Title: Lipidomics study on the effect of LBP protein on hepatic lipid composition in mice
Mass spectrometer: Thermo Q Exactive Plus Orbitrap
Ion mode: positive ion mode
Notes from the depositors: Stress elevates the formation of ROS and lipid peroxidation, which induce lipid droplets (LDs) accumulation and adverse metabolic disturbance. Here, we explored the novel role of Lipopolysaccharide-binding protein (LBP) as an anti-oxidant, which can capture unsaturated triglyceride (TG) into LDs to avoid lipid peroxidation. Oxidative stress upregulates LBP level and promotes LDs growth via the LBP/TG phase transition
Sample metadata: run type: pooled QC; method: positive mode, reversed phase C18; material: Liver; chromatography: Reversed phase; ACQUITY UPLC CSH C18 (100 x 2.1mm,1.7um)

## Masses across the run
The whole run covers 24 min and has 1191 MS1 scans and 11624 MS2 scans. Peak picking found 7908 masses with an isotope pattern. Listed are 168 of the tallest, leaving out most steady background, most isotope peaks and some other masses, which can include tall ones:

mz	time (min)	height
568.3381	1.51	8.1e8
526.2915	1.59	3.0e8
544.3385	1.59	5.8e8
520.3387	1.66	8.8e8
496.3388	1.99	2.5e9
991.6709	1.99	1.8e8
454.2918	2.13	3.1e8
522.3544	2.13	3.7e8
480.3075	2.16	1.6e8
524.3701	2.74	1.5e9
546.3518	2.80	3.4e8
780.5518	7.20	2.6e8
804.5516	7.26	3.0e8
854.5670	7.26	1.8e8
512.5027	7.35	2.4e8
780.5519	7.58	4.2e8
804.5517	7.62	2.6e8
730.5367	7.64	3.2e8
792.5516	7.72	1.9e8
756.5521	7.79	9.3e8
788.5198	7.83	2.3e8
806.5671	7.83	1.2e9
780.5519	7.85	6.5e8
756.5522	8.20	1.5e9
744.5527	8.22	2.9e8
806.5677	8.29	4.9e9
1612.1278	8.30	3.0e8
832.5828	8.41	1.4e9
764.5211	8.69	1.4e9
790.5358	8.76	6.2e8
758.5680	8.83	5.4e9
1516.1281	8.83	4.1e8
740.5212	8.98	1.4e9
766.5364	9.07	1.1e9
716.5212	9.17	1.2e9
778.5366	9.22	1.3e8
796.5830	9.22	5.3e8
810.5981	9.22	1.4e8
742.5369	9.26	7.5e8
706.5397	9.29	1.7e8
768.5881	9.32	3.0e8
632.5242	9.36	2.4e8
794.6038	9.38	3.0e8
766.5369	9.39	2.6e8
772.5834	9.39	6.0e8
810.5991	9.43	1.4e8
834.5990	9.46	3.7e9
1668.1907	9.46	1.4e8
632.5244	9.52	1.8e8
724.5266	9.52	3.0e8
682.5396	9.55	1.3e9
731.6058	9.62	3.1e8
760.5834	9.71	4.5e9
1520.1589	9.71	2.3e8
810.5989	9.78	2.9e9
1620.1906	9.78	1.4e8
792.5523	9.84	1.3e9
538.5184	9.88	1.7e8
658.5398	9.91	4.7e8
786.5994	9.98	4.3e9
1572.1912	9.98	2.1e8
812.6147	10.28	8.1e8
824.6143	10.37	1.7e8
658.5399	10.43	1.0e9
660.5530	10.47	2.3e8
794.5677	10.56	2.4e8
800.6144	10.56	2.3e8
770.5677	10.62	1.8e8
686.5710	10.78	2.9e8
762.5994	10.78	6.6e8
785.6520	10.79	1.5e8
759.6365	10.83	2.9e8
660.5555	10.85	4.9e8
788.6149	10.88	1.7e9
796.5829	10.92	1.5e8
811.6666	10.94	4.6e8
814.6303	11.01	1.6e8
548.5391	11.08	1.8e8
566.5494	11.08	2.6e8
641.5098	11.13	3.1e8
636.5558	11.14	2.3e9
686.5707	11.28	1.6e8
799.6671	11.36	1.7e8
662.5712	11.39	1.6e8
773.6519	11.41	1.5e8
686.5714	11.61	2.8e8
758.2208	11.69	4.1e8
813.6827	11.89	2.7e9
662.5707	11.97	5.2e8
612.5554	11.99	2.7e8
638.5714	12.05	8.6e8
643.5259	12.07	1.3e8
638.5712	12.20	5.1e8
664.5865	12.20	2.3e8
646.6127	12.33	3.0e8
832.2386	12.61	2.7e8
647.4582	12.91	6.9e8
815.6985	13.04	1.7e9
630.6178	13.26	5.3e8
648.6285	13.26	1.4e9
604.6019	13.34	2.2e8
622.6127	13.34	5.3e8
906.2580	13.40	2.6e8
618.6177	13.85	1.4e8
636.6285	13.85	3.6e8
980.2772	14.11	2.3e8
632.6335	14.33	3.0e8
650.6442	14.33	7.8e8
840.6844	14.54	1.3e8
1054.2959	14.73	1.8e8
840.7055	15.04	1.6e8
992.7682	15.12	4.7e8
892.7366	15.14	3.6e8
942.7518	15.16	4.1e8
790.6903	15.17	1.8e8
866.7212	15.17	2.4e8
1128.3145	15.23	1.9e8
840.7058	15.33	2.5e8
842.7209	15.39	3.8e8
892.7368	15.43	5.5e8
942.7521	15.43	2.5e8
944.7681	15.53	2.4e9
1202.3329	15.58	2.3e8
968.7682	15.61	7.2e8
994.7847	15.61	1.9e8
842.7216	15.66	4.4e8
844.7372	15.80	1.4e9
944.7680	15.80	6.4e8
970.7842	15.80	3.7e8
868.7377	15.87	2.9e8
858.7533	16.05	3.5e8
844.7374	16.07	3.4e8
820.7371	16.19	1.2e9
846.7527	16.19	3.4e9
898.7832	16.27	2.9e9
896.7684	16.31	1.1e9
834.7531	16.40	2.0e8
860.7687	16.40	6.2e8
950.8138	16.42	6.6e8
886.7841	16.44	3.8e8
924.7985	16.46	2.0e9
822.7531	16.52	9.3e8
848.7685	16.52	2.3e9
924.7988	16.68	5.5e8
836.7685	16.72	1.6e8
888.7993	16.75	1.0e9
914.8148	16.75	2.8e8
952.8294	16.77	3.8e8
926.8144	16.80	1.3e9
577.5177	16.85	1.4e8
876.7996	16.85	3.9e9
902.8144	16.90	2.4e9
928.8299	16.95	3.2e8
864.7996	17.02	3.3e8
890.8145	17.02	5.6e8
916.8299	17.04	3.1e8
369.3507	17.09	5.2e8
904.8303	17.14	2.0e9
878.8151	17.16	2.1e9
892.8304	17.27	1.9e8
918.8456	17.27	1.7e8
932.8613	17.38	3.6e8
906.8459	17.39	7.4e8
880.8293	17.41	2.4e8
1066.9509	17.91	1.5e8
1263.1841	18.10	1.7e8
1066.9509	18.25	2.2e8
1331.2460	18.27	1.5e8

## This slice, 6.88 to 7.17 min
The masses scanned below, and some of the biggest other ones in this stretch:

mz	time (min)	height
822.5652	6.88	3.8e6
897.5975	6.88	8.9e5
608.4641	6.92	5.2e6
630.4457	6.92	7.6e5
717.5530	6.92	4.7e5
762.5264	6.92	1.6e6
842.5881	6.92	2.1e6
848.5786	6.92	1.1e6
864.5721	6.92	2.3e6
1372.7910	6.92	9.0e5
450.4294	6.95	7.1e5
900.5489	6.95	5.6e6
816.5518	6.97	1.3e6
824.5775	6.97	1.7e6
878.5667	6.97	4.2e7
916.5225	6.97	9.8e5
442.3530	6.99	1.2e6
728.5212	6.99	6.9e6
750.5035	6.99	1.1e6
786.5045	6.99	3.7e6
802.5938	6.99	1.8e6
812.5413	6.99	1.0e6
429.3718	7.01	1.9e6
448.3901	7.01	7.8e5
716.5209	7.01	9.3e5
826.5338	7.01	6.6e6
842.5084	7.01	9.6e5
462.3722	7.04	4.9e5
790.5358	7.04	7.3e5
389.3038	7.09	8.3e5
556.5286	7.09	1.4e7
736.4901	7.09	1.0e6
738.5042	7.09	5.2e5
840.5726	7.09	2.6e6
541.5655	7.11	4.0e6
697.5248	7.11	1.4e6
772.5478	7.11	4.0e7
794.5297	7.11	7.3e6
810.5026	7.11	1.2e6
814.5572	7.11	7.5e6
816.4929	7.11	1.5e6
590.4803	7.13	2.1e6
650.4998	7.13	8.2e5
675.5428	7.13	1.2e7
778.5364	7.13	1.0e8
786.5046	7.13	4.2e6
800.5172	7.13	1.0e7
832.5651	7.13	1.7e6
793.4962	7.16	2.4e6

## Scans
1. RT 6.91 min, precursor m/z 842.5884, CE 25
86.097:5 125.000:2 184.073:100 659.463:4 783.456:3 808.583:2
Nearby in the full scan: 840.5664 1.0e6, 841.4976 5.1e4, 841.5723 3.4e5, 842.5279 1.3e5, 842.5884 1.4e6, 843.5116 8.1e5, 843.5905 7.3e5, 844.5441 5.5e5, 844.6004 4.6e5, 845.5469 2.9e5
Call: A weak lead: PC 38:4;O2, C46H84NO10P, [M+H]+. Estimated probability 0.52.
Peak formulas, by exact mass:
  m/z 86.097 C5H12N+
  m/z 184.073 C5H15NO4P+

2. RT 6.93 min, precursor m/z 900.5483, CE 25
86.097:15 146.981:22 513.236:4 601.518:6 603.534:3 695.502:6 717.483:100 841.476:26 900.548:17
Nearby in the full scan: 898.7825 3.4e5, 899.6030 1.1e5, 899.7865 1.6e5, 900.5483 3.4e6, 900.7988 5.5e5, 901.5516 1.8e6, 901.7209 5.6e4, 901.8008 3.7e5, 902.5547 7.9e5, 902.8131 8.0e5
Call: Likely the lipid PC 44:12 (C52H80NO8P, [M+Na]+). Estimated probability 0.75.
Peak formulas, by exact mass:
  m/z 86.097 C5H12N+
  m/z 146.981 C2H5NaO4P+
  m/z 900.548 C52H80NNaO8P+ precursor

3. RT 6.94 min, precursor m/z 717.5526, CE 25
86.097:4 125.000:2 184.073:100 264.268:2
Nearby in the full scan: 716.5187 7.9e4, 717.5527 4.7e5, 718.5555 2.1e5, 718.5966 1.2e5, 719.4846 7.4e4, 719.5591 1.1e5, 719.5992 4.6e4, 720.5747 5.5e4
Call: Best ion formula, uncertain: C39H78N2O7P+.
Peak formulas, by exact mass:
  m/z 184.073 C5H15NO4P+

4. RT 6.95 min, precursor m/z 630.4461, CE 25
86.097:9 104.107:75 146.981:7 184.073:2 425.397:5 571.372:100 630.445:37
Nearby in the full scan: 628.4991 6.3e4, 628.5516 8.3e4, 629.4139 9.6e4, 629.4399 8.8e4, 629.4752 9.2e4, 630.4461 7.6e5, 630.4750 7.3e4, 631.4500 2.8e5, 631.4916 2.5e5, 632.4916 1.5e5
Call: Ion formula C32H66NNaO7P+; adduct and structure open.

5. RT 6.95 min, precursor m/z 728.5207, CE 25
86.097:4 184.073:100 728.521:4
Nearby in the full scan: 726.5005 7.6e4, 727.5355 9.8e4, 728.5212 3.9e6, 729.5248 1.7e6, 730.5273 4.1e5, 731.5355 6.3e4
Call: Lipid PC 32:3 (C40H74NO8P, [M+H]+); chains and positions are not fixed. Estimated probability 0.97.
Peak formulas, by exact mass:
  m/z 184.073 C5H15NO4P+
  m/z 728.521 C40H75NO8P+ precursor

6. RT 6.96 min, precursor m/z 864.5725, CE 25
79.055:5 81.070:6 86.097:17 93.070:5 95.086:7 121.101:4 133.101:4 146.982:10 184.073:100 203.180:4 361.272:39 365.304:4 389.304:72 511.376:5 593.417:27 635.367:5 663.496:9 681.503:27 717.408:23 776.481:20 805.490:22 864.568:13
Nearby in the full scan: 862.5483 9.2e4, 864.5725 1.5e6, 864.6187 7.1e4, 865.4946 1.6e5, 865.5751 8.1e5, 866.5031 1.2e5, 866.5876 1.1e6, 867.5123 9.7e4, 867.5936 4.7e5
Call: Comes out with scan 1, and the two masses fit one molecule, C46H84NO10P, as [M+H]+ there and [M+Na]+ here. Without that clue: Likely formula C48H82NO10P ([M+H]+, ion C48H83NO10P+).

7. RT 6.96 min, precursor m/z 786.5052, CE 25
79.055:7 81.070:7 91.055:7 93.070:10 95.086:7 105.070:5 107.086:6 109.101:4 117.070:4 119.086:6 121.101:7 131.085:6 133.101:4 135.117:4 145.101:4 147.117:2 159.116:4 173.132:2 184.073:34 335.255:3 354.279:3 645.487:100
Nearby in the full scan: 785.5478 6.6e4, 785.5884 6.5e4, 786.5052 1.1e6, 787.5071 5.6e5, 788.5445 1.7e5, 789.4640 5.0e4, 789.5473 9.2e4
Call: Ion formula C45H73NO8P+; adduct and structure open.

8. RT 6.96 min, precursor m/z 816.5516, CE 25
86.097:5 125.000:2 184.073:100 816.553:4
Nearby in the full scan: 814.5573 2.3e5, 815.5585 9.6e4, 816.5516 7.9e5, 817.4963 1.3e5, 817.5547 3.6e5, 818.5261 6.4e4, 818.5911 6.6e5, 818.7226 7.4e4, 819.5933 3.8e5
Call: Best ion formula, uncertain: C47H79NO8P+.
Peak formulas, by exact mass:
  m/z 86.097 C5H12N+
  m/z 184.073 C5H15NO4P+
  m/z 816.553 C47H79NO8P+ precursor

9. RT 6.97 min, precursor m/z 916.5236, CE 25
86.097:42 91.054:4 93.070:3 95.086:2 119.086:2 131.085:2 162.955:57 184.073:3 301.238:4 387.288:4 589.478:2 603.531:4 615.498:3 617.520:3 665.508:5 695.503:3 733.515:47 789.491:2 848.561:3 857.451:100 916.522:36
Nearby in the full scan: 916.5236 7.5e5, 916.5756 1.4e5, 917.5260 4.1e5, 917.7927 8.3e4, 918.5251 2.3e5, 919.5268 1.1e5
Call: Elutes with scan 2, and the two masses fit one molecule, C52H80NO8P, as [M+Na]+ there and [M+K]+ here. Likely the lipid PC 44:12 (C52H80NO8P, [M+K]+). This ion alone may not settle the call. Estimated probability 0.79.
Peak formulas, by exact mass:
  m/z 86.097 C5H12N+
  m/z 162.955 C2H5KO4P+
  m/z 301.238 C17H33O4+
  m/z 857.451 C49H71KO8P+
  m/z 916.522 C52H80KNO8P+ precursor

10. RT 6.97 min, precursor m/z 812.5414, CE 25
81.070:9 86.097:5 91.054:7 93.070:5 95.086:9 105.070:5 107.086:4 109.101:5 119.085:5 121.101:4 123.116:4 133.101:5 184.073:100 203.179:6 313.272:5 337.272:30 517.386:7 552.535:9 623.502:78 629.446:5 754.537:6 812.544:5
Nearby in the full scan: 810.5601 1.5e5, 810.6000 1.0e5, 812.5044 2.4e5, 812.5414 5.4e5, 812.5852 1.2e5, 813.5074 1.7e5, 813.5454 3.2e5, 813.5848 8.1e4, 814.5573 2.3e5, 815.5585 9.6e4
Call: Level 3: PG 38:6 | C44H75O10P | [M+NH4]+.
Peak formulas, by exact mass:
  m/z 81.070 C6H9+
  m/z 91.054 C7H7+
  m/z 93.070 C7H9+
  m/z 95.086 C7H11+
  m/z 105.070 C8H9+
  m/z 109.101 C8H13+
  m/z 119.085 C9H11+
  m/z 133.101 C10H13+
  m/z 203.179 C15H23+
  m/z 552.535 C35H70NO3+
  m/z 623.502 C34H72O7P+
  m/z 754.537 C42H77NO8P+
  m/z 812.544 C44H79NO10P+ precursor

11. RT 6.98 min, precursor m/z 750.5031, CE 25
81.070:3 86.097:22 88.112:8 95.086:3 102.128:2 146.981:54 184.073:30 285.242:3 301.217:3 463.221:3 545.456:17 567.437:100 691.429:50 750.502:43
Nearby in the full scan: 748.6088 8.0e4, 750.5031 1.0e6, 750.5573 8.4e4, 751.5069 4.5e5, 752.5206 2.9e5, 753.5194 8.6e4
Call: Comes out with scan 5, and the two masses fit one molecule, C40H74NO8P, as [M+H]+ there and [M+Na]+ here. So this ion is probably C40H74NNaO8P+.
Peak formulas, by exact mass:
  m/z 86.097 C5H12N+
  m/z 88.112 C5H14N+
  m/z 146.981 C2H5NaO4P+
  m/z 691.429 C37H65NaO8P+
  m/z 750.502 C40H74NNaO8P+ precursor

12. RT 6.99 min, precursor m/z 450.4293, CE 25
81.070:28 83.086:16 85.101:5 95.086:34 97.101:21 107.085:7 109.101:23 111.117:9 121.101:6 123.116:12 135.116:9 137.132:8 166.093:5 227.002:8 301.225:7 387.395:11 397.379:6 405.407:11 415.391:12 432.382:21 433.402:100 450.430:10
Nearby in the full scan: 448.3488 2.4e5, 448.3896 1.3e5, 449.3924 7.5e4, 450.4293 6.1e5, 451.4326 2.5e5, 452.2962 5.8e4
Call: Fragments with one fitting formula: 123.116 C9H15+, 121.101 C9H13+, 111.117 C8H15+, 109.101 C8H13+, 107.085 C8H11+, 97.101 C7H13+, 95.086 C7H11+, 83.086 C6H11+, 81.070 C6H9+.

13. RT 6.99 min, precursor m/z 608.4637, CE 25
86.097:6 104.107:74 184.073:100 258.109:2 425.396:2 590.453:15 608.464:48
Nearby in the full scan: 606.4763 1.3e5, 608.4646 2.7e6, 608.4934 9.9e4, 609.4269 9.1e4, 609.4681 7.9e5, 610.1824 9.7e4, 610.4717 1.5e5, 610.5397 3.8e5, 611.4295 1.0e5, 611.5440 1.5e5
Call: [M+H]+ of LPC 24:0, C32H66NO7P (rule-based lipid annotation).
Peak formulas, by exact mass:
  m/z 86.097 C5H12N+
  m/z 104.107 C5H14NO+
  m/z 184.073 C5H15NO4P+
  m/z 590.453 C32H65NO6P+
  m/z 608.464 C32H67NO7P+ precursor

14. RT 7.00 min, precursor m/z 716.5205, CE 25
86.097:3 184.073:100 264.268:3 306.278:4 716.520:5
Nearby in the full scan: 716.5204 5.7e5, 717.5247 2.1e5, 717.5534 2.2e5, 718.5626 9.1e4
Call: Ion formula C39H75NO8P+; adduct and structure open. Estimated probability 0.97. Class: Glycerophospholipids.
Peak formulas, by exact mass:
  m/z 184.073 C5H15NO4P+
  m/z 716.520 C39H75NO8P+ precursor

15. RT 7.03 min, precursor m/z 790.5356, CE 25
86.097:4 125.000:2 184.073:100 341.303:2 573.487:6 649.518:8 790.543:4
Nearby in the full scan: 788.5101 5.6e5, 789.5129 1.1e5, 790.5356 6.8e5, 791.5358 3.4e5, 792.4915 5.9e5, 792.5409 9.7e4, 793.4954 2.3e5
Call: Ion formula C45H77NO8P+; adduct and structure open. Estimated probability 1.00. Class: Glycerophospholipids.
Peak formulas, by exact mass:
  m/z 86.097 C5H12N+
  m/z 184.073 C5H15NO4P+
  m/z 573.487 C37H65O4+
  m/z 790.543 C45H77NO8P+ precursor

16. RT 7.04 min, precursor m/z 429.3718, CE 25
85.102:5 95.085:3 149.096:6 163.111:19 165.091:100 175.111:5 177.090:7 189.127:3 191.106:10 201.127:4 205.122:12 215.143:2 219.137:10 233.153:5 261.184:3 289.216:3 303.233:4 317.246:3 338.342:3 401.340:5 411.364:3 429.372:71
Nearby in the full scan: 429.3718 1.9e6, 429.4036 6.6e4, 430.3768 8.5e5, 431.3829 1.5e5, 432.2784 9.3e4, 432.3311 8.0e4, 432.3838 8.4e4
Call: Ion formula C29H49O2+; adduct and structure open. Estimated probability 0.98.
Peak formulas, by exact mass:
  m/z 85.102 C6H13+
  m/z 149.096 C10H13O+
  m/z 163.111 C11H15O+
  m/z 165.091 C10H13O2+
  m/z 175.111 C12H15O+
  m/z 177.090 C11H13O2+
  m/z 191.106 C12H15O2+
  m/z 205.122 C13H17O2+
  m/z 429.372 C29H49O2+ precursor

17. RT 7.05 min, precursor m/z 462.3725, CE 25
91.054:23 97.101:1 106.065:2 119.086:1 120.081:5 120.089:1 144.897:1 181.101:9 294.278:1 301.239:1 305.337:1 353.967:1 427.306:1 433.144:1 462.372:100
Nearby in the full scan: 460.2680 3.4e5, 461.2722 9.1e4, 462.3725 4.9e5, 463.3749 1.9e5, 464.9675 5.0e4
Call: A weak lead: FA 18:1 amide of dibenzylamine, C32H47NO, [M+H]+. Estimated probability 0.69.
Peak formulas, by exact mass:
  m/z 91.054 C7H7+
  m/z 106.065 C7H8N+
  m/z 119.086 C9H11+
  m/z 120.081 C8H10N+
  m/z 181.101 C14H13+
  m/z 462.372 C32H48NO+ precursor

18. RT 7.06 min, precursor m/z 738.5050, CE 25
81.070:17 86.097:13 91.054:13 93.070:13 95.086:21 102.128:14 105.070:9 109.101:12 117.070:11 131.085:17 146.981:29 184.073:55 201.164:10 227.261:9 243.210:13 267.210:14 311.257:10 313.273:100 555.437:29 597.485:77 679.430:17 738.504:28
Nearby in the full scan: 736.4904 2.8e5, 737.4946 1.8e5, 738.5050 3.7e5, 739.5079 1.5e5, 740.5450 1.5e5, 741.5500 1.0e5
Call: Ion formula C41H73NO8P+; adduct and structure open.

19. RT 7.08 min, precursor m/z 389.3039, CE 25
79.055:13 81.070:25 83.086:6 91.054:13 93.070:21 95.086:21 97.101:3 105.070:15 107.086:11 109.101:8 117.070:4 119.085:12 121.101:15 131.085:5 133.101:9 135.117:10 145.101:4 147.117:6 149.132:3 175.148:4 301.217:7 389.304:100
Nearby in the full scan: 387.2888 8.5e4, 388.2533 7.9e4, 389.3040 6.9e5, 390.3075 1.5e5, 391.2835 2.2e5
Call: Ion formula C25H41O3+; adduct and structure open. Estimated probability 1.00.
Peak formulas, by exact mass:
  m/z 79.055 C6H7+
  m/z 81.070 C6H9+
  m/z 83.086 C6H11+
  m/z 91.054 C7H7+
  m/z 93.070 C7H9+
  m/z 95.086 C7H11+
  m/z 97.101 C7H13+
  m/z 105.070 C8H9+
  m/z 107.086 C8H11+
  m/z 109.101 C8H13+
  m/z 117.070 C9H9+
  m/z 119.085 C9H11+
  m/z 121.101 C9H13+
  m/z 131.085 C10H11+
  m/z 133.101 C10H13+
  m/z 135.117 C10H15+
  m/z 145.101 C11H13+
  m/z 147.117 C11H15+
  m/z 149.132 C11H17+
  m/z 175.148 C13H19+
  m/z 301.217 C20H29O2+
  m/z 389.304 C25H41O3+ precursor

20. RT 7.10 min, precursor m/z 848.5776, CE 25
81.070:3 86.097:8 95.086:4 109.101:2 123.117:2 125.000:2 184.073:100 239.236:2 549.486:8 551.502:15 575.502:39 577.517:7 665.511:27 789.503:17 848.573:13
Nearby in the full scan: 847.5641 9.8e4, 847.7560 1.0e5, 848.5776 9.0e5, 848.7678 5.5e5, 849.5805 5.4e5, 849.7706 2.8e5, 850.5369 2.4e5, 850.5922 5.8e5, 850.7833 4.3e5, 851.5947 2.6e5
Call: A weak lead: PC 40:7;O, C48H82NO9P, [M+H]+. This spectrum alone may not be enough to confirm it. Estimated probability 0.52.
Peak formulas, by exact mass:
  m/z 86.097 C5H12N+
  m/z 184.073 C5H15NO4P+
  m/z 665.511 C36H74O8P+
  m/z 848.573 C48H83NO9P+ precursor

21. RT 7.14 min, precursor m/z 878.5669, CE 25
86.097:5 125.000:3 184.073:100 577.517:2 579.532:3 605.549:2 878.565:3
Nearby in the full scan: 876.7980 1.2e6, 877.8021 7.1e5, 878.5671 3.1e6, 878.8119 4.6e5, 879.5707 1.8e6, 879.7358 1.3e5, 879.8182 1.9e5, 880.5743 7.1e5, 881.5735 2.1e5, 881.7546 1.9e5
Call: This mass peaks at the same time as that of scan 2, and together they fit one molecule, C52H80NO8P, as [M+Na]+ there and [M+H]+ here. PC 44:12, C52H80NO8P, [M+H]+; phosphatidylcholine by its class-specific fragments.
Peak formulas, by exact mass:
  m/z 86.097 C5H12N+
  m/z 184.073 C5H15NO4P+
  m/z 878.565 C52H81NO8P+ precursor

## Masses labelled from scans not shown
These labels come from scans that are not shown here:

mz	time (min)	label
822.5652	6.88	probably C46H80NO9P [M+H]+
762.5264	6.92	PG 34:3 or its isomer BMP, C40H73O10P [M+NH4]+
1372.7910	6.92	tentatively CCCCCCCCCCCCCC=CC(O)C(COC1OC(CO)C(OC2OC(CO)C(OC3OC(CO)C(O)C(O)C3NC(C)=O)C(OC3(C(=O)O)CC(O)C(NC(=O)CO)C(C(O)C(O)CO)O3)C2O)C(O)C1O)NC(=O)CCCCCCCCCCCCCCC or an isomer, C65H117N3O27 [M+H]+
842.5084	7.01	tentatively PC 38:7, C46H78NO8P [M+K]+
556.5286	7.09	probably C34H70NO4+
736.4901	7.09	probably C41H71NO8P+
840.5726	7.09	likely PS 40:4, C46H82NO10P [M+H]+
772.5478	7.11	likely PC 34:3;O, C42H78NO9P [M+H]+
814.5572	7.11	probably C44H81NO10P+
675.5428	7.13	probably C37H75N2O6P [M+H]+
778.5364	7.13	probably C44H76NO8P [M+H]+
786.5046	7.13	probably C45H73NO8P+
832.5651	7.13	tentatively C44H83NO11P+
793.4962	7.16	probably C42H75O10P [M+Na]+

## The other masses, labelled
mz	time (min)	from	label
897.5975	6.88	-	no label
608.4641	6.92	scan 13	LPC 24:0, C32H66NO7P [M+H]+
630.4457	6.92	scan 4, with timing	probably [M+Na]+ of the molecule that gives 608.4641 (LPC 24:0)
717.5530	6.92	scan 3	tentatively C39H78N2O7P+
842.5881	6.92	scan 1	tentatively PC 38:4;O2, C46H84NO10P [M+H]+
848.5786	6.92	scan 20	tentatively PC 40:7;O, C48H82NO9P [M+H]+
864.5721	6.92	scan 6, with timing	probably C48H82NO10P [M+H]+, though it may just be [M+Na]+ of the molecule that gives 842.5881 (tentatively PC 38:4;O2)
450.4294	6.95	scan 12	no label
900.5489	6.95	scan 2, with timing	probably [M+Na]+ of the molecule that gives 878.5667 (PC 44:12)
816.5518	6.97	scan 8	tentatively C47H79NO8P+
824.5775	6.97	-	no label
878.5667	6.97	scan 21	PC 44:12, C52H80NO8P [M+H]+
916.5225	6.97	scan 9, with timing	probably [M+K]+ of the molecule that gives 878.5667 (PC 44:12)
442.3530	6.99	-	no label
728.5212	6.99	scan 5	PC 32:3, C40H74NO8P [M+H]+
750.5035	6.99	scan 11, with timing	probably [M+Na]+ of the molecule that gives 728.5212 (PC 32:3)
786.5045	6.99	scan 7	probably C45H73NO8P+
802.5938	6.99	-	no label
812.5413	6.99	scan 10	PG 38:6 or its isomer BMP, C44H75O10P [M+NH4]+
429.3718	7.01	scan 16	C29H49O2+
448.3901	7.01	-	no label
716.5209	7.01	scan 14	C39H75NO8P+
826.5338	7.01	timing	probably [M+Na]+ of the molecule that gives 842.5084 (tentatively PC 38:7)
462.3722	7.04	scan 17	tentatively FA 18:1 amide of dibenzylamine, C32H47NO [M+H]+, usually a lab contaminant
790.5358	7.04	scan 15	C45H77NO8P+
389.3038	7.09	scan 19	C25H41O3+
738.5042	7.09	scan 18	probably C41H73NO8P+
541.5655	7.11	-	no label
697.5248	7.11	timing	probably [M+Na]+ of the molecule that gives 675.5428 (C37H75N2O6P)
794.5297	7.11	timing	probably [M+Na]+ of the molecule that gives 772.5478 (likely PC 34:3;O)
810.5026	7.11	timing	probably [M+K]+ of the molecule that gives 772.5478 (likely PC 34:3;O)
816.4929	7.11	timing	probably [M+K]+ of the molecule that gives 778.5364 (C44H76NO8P)
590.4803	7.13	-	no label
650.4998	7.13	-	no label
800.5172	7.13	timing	probably [M+Na]+ of the molecule that gives 778.5364 (C44H76NO8P)

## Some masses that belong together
- At 6.92 min, 2 masses probably come from one molecule, LPC 24:0 (C32H66NO7P): 608.4641 [M+H]+ and 630.4457 [M+Na]+.
- At 6.97 min, 3 masses probably come from one molecule, PC 44:12 (C52H80NO8P): 878.5667 [M+H]+, 900.5489 [M+Na]+ and 916.5225 [M+K]+.
- At 6.99 min, 2 masses probably come from one molecule, PC 32:3 (C40H74NO8P): 728.5212 [M+H]+ and 750.5035 [M+Na]+.
- At 7.01 min, 2 masses probably come from one molecule, tentatively PC 38:7 (C46H78NO8P): 842.5084 [M+K]+ and 826.5338 [M+Na]+.
- At 7.11 min, 3 masses probably come from one molecule, likely PC 34:3;O (C42H78NO9P): 772.5478 [M+H]+, 794.5297 [M+Na]+ and 810.5026 [M+K]+.
- At 7.13 min, 3 masses probably come from one molecule, C44H76NO8P: 778.5364 [M+H]+, 800.5172 [M+Na]+ and 816.4929 [M+K]+.
- At 7.13 min, 2 masses probably come from one molecule, C37H75N2O6P: 675.5428 [M+H]+ and 697.5248 [M+Na]+.